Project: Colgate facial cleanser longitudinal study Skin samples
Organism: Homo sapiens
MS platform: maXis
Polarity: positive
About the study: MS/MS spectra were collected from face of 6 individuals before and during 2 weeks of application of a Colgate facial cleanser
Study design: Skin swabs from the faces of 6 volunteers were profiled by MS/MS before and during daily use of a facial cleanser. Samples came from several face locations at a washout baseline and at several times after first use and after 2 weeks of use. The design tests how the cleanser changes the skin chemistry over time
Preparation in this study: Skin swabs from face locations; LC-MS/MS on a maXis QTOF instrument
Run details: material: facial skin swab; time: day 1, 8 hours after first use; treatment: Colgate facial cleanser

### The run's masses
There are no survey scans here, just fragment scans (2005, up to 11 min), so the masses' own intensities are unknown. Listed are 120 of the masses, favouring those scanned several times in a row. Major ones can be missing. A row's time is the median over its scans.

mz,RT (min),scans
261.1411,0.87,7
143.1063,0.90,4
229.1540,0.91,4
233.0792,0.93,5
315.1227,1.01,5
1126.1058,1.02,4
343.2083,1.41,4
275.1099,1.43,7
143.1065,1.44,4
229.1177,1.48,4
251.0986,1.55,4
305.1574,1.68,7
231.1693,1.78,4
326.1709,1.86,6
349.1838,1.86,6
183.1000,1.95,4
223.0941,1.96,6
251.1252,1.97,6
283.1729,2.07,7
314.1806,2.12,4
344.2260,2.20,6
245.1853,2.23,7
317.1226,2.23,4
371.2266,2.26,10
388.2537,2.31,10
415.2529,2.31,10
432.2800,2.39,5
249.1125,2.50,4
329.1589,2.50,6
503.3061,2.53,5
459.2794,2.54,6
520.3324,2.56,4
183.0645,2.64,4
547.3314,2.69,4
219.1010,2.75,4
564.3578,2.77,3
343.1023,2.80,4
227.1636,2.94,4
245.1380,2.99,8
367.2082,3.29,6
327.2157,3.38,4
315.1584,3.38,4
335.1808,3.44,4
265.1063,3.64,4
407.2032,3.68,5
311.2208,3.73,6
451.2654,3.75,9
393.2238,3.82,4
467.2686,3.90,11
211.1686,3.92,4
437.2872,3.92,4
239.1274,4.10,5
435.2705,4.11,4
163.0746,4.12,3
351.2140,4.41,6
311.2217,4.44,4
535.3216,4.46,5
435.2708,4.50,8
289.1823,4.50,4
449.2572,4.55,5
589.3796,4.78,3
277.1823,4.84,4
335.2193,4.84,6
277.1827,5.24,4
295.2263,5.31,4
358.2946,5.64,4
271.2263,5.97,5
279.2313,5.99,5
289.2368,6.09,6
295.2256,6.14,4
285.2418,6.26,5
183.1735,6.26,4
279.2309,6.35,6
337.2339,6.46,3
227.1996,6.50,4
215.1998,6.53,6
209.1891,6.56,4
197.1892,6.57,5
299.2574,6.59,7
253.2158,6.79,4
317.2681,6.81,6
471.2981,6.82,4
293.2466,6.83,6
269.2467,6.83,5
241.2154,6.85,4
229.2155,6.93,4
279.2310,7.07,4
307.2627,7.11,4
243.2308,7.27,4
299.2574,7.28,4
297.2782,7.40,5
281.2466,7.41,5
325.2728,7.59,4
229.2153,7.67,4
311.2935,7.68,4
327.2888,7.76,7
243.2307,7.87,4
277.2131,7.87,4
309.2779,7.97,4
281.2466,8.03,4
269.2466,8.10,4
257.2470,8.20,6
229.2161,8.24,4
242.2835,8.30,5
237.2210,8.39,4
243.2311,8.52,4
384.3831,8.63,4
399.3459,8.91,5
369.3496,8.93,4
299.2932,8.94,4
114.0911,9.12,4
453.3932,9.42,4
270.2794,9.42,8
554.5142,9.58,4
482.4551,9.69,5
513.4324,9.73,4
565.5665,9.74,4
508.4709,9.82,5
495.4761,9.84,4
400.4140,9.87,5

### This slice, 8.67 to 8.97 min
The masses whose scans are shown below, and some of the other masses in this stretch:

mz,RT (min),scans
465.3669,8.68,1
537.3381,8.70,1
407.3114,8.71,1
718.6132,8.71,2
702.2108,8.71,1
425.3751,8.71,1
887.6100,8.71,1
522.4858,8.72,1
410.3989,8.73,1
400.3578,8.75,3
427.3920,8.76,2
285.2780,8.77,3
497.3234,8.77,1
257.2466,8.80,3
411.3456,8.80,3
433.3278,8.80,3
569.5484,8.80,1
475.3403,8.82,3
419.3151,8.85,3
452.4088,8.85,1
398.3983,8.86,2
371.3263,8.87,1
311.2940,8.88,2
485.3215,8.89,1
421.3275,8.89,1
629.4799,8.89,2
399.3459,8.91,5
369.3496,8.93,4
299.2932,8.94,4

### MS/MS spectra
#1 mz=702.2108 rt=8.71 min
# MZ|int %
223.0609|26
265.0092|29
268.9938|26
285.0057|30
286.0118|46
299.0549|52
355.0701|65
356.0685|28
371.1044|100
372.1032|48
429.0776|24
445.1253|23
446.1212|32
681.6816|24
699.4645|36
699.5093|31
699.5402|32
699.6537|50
Likely siloxane background ion. A better scan would help confirm this. Confidence 0.93.

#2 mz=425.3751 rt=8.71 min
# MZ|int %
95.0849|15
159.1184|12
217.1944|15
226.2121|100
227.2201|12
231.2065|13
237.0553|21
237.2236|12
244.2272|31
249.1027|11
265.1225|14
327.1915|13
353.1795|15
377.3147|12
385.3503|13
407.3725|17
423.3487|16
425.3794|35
Ion formula C30H49O+; adduct and structure open. A better scan would help confirm this. Much of the strong signal is not assigned to this ion.

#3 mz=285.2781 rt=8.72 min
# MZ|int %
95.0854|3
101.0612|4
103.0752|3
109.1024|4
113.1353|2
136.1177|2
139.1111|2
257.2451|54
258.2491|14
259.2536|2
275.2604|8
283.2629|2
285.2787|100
[M+H]+ of C18H36O2; a weak lead is ethyl hexadecanoate, CCCCCCCCCCCCCCCC(=O)OCC or something close to it. Confidence 0.70. Likely class: Fatty Acyls.
Peaks: 285.2787 C18H37O2+ (precursor) | 257.2451 C16H33O2+ loss of C2H4 | 103.0752 C5H11O2+ | 95.0854 C7H11+

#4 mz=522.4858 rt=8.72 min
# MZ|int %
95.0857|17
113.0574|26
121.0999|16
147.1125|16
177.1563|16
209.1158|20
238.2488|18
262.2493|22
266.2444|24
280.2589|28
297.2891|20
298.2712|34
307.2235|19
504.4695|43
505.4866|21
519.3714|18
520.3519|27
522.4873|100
Ion formula C33H64NO3+; adduct and structure open. A better scan would help confirm this. Much of the strong signal is not assigned to this ion.

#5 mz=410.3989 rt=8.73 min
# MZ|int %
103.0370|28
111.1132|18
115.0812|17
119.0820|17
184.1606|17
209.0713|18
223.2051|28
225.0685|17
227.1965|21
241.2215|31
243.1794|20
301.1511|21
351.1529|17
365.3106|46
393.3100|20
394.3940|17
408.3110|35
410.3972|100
Ion formula probably C26H52NO2+. A better scan would help confirm this. Much of the strong signal is not assigned to this ion.

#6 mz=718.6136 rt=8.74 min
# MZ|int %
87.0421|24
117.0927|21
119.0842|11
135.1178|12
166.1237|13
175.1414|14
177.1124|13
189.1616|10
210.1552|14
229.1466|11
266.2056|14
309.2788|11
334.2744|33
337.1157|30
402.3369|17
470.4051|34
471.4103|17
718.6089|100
By mass alone: 135.1178 C10H15+. Formula: undetermined. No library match.

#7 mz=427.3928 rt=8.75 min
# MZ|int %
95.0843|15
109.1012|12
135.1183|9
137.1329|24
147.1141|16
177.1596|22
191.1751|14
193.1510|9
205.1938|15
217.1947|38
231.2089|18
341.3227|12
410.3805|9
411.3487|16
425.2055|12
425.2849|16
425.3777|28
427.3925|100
Ion formula C30H51O+; adduct and structure open.

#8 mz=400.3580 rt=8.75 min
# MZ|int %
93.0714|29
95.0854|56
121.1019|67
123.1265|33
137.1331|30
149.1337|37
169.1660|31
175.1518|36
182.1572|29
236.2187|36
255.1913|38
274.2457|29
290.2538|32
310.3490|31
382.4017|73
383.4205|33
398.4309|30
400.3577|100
Ion formula probably C27H46NO+. A better scan would help confirm this.

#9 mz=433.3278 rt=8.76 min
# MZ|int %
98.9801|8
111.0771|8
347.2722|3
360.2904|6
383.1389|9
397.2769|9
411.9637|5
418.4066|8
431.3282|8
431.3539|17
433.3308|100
Ion formula probably C27H45O4+. A better scan would help confirm this.

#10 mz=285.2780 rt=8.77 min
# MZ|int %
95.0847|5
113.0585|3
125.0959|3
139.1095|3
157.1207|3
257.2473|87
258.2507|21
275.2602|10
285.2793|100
Likely ethyl hexadecanoate, CCCCCCCCCCCCCCCC(=O)OCC or a close isomer (C18H36O2, [M+H]+). Confidence 0.70.
Peaks: 285.2793 C18H37O2+ (precursor) | 257.2473 C16H33O2+ loss of C2H4 | 95.0847 C7H11+

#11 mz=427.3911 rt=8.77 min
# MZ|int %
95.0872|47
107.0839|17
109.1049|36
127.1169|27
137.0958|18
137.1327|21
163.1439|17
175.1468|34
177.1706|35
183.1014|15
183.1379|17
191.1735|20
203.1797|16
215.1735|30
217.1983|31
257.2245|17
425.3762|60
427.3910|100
Ion formula probably C30H51O+.

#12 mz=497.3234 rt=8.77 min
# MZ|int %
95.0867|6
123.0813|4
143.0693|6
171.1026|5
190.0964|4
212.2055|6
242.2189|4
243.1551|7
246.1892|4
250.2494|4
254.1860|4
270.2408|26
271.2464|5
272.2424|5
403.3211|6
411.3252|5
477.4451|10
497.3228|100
Ion formula probably C31H45O5+. A better scan would help confirm this.

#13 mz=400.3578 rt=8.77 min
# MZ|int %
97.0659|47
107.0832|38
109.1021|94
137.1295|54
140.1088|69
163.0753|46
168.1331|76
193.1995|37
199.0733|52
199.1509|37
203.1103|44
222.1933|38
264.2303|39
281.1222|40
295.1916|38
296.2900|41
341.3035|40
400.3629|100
Ion formula probably C27H46NO+. A better scan would help confirm this. Much of the strong signal is not assigned to this ion.

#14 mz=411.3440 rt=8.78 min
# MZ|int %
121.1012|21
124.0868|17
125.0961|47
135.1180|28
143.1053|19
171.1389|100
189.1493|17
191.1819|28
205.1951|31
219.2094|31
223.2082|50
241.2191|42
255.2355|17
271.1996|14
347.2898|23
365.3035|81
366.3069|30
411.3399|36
Ion formula probably C25H47O4+. A better scan would help confirm this.

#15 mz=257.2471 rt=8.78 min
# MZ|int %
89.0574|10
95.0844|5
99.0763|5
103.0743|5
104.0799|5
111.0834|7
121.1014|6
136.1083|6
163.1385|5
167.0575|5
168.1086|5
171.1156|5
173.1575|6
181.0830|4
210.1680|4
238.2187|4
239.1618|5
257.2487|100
Ion C16H33O2+, likely [M+H]+ of C16H32O2; structure open.

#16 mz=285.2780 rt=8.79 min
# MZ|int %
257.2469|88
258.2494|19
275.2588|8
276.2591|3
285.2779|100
Likely ethyl hexadecanoate, CCCCCCCCCCCCCCCC(=O)OCC or a close isomer (C18H36O2, [M+H]+). Confidence 0.73.
Peaks: 285.2779 C18H37O2+ (precursor) | 257.2469 C16H33O2+ loss of C2H4

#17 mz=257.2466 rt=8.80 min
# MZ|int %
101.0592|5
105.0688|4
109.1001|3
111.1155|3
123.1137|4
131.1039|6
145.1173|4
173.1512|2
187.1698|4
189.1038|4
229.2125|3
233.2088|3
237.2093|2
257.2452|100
Ion formula probably C16H33O2+.

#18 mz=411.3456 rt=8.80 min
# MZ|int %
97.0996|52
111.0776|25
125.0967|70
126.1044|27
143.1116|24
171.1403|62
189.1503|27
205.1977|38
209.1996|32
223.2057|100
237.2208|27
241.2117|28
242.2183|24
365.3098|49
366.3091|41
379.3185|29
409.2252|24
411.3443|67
Ion formula probably C25H47O4+.

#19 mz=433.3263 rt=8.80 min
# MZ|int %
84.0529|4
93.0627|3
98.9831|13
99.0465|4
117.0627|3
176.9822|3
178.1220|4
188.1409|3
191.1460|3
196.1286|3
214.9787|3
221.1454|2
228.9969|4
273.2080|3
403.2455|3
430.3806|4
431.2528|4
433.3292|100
Ion formula probably C25H46NaO4+. This ion alone may not settle the call.

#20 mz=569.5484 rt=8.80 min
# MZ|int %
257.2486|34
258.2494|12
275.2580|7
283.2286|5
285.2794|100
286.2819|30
Comes out with scan 10, and together they fit one molecule, C18H36O2, as [M+H]+ there and [2M+H]+ here. The ion is then C36H73O4+.
Peaks: 285.2794 C18H37O2+ | 275.2580 C16H35O3+ | 257.2486 C16H33O2+

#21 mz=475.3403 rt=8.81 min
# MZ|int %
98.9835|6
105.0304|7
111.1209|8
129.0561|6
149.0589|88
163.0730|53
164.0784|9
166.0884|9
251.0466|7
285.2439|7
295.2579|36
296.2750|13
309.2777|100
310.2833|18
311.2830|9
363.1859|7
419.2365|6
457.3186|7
Ion formula probably C29H47O5+. A better scan would help confirm this. Confidence 0.89.
Peaks: 309.2777 C20H37O2+ | 285.2439 C17H33O3+ | 149.0589 C9H9O2+
Structure candidates for C29H46O5 [M+H]+, most likely first: 2-[2-[(Z)-octadec-9-enoyl]oxyethoxy]ethyl benzoate, CCCCCCCCC=CCCCCCCCC(=O)OCCOCCOC(=O)c1ccccc1: 0.11 | other: 0.89

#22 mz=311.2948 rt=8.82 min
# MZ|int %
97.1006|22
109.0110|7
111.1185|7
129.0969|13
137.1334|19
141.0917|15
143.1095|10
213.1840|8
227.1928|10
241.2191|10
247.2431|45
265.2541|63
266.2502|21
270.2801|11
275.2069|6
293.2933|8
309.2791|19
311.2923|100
Ion formula C20H39O2+; adduct and structure open.

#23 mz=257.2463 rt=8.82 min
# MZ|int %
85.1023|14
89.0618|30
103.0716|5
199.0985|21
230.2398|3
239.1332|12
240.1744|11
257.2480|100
Ion formula C16H33O2+; adduct and structure open.

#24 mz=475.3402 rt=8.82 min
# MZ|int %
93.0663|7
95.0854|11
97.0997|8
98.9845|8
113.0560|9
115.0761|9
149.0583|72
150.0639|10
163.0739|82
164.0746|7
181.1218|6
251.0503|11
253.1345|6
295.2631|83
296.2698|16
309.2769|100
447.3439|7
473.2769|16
Ion formula probably C29H47O5+. Confidence 0.87.
Peaks: 447.3439 C28H47O4+ loss of CO | 309.2769 C20H37O2+ | 295.2631 C19H35O2+ | 181.1218 C11H17O2+ | 163.0739 C10H11O2+ | 149.0583 C9H9O2+ | 115.0761 C6H11O2+ | 97.0997 C7H13+ | 95.0854 C7H11+
Structure candidates for C29H46O5 [M+H]+, most likely first: 2-[2-[(Z)-octadec-9-enoyl]oxyethoxy]ethyl benzoate, CCCCCCCCC=CCCCCCCCC(=O)OCCOCCOC(=O)c1ccccc1: 0.10 | other: 0.90

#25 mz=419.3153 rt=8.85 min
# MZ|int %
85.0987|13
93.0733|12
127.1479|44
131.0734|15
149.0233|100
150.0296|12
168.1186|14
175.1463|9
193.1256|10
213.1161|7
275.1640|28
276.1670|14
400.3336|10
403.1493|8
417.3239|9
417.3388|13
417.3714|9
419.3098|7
Ion C26H43O4+, likely [M+H]+ of C26H42O4; structure open. Confidence 0.90. Likely class: Benzene and substituted derivatives.
Peaks: 419.3098 C26H43O4+ (precursor) | 275.1640 C17H23O3+ | 175.1463 C13H19+ | 149.0233 C8H5O3+ | 127.1479 C9H19+
Structure candidates for C26H42O4 [M+H]+, most likely first: Diisononyl phthalate, CC(C)CCCCCCOC(=O)c1ccccc1C(=O)OCCCCCCC(C)C: 0.10 | Dinonyl phthalate, CCCCCCCCCOC(=O)c1ccccc1C(=O)OCCCCCCCCC: 0.04 | Octyl decyl phthalate, CCCCCCCCCCOC(=O)c1ccccc1C(=O)OCCCCCCCC: 0.04 | Bis(3,5,5-trimethylhexyl) phthalate, CC(CCOC(=O)c1ccccc1C(=O)OCCC(C)CC(C)(C)C)CC(C)(C)C: 0.04 | other: 0.78

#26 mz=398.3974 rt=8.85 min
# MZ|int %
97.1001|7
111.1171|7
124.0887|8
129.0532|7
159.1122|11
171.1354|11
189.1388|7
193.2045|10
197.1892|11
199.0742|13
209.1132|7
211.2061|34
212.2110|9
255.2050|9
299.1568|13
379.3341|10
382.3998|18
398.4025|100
By mass alone: 111.1171 C8H15+, 97.1001 C7H13+. Formula: undetermined. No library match.

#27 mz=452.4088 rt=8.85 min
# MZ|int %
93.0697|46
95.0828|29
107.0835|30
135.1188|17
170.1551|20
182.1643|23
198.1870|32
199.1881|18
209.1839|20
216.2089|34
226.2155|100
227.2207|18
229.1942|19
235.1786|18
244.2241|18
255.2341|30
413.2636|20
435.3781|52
Ion formula probably C28H54NO3+. A better scan would help confirm this.

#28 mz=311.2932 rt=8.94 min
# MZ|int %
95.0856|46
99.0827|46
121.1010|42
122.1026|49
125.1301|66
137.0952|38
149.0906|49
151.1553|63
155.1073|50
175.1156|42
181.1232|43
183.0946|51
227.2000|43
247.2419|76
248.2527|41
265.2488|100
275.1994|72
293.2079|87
By mass alone: 155.1073 C9H15O2+, 95.0856 C7H11+. Formula: undetermined. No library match.

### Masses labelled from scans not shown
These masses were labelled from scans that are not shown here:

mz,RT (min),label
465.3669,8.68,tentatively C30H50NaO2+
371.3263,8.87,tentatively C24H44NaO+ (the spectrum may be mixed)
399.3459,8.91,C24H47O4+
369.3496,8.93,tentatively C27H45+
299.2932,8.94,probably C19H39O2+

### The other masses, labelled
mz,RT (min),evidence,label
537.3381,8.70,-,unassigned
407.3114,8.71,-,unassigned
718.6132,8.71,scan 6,unassigned
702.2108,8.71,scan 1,probably a siloxane background ion
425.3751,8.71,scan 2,probably C30H49O+ (the spectrum may be mixed)
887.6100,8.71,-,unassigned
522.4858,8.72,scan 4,probably C33H64NO3+ (the spectrum may be mixed)
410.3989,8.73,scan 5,tentatively C26H52NO2+ (the spectrum may be mixed)
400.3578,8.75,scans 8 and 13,tentatively C27H46NO+
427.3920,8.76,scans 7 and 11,probably C30H51O+
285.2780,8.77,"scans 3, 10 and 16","likely ethyl hexadecanoate or an isomer, C18H36O2 [M+H]+"
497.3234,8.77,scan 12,tentatively C31H45O5+
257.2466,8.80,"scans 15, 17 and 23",probably C16H32O2 [M+H]+
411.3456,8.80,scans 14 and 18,tentatively C25H47O4+
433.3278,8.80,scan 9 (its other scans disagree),tentatively C27H45O4+
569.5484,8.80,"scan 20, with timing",probably [2M+H]+ of the molecule that gives 285.2780 (likely ethyl hexadecanoate or an isomer)
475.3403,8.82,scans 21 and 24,tentatively C29H47O5+
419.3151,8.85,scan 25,probably C26H42O4 [M+H]+
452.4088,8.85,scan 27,tentatively C28H54NO3+
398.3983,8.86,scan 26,unassigned
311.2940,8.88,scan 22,probably C20H39O2+
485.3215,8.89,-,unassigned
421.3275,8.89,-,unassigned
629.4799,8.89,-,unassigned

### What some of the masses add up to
- At 8.77 min, 2 masses probably come from one molecule, likely ethyl hexadecanoate or an isomer (C18H36O2): 285.2780 [M+H]+ and 569.5484 [2M+H]+.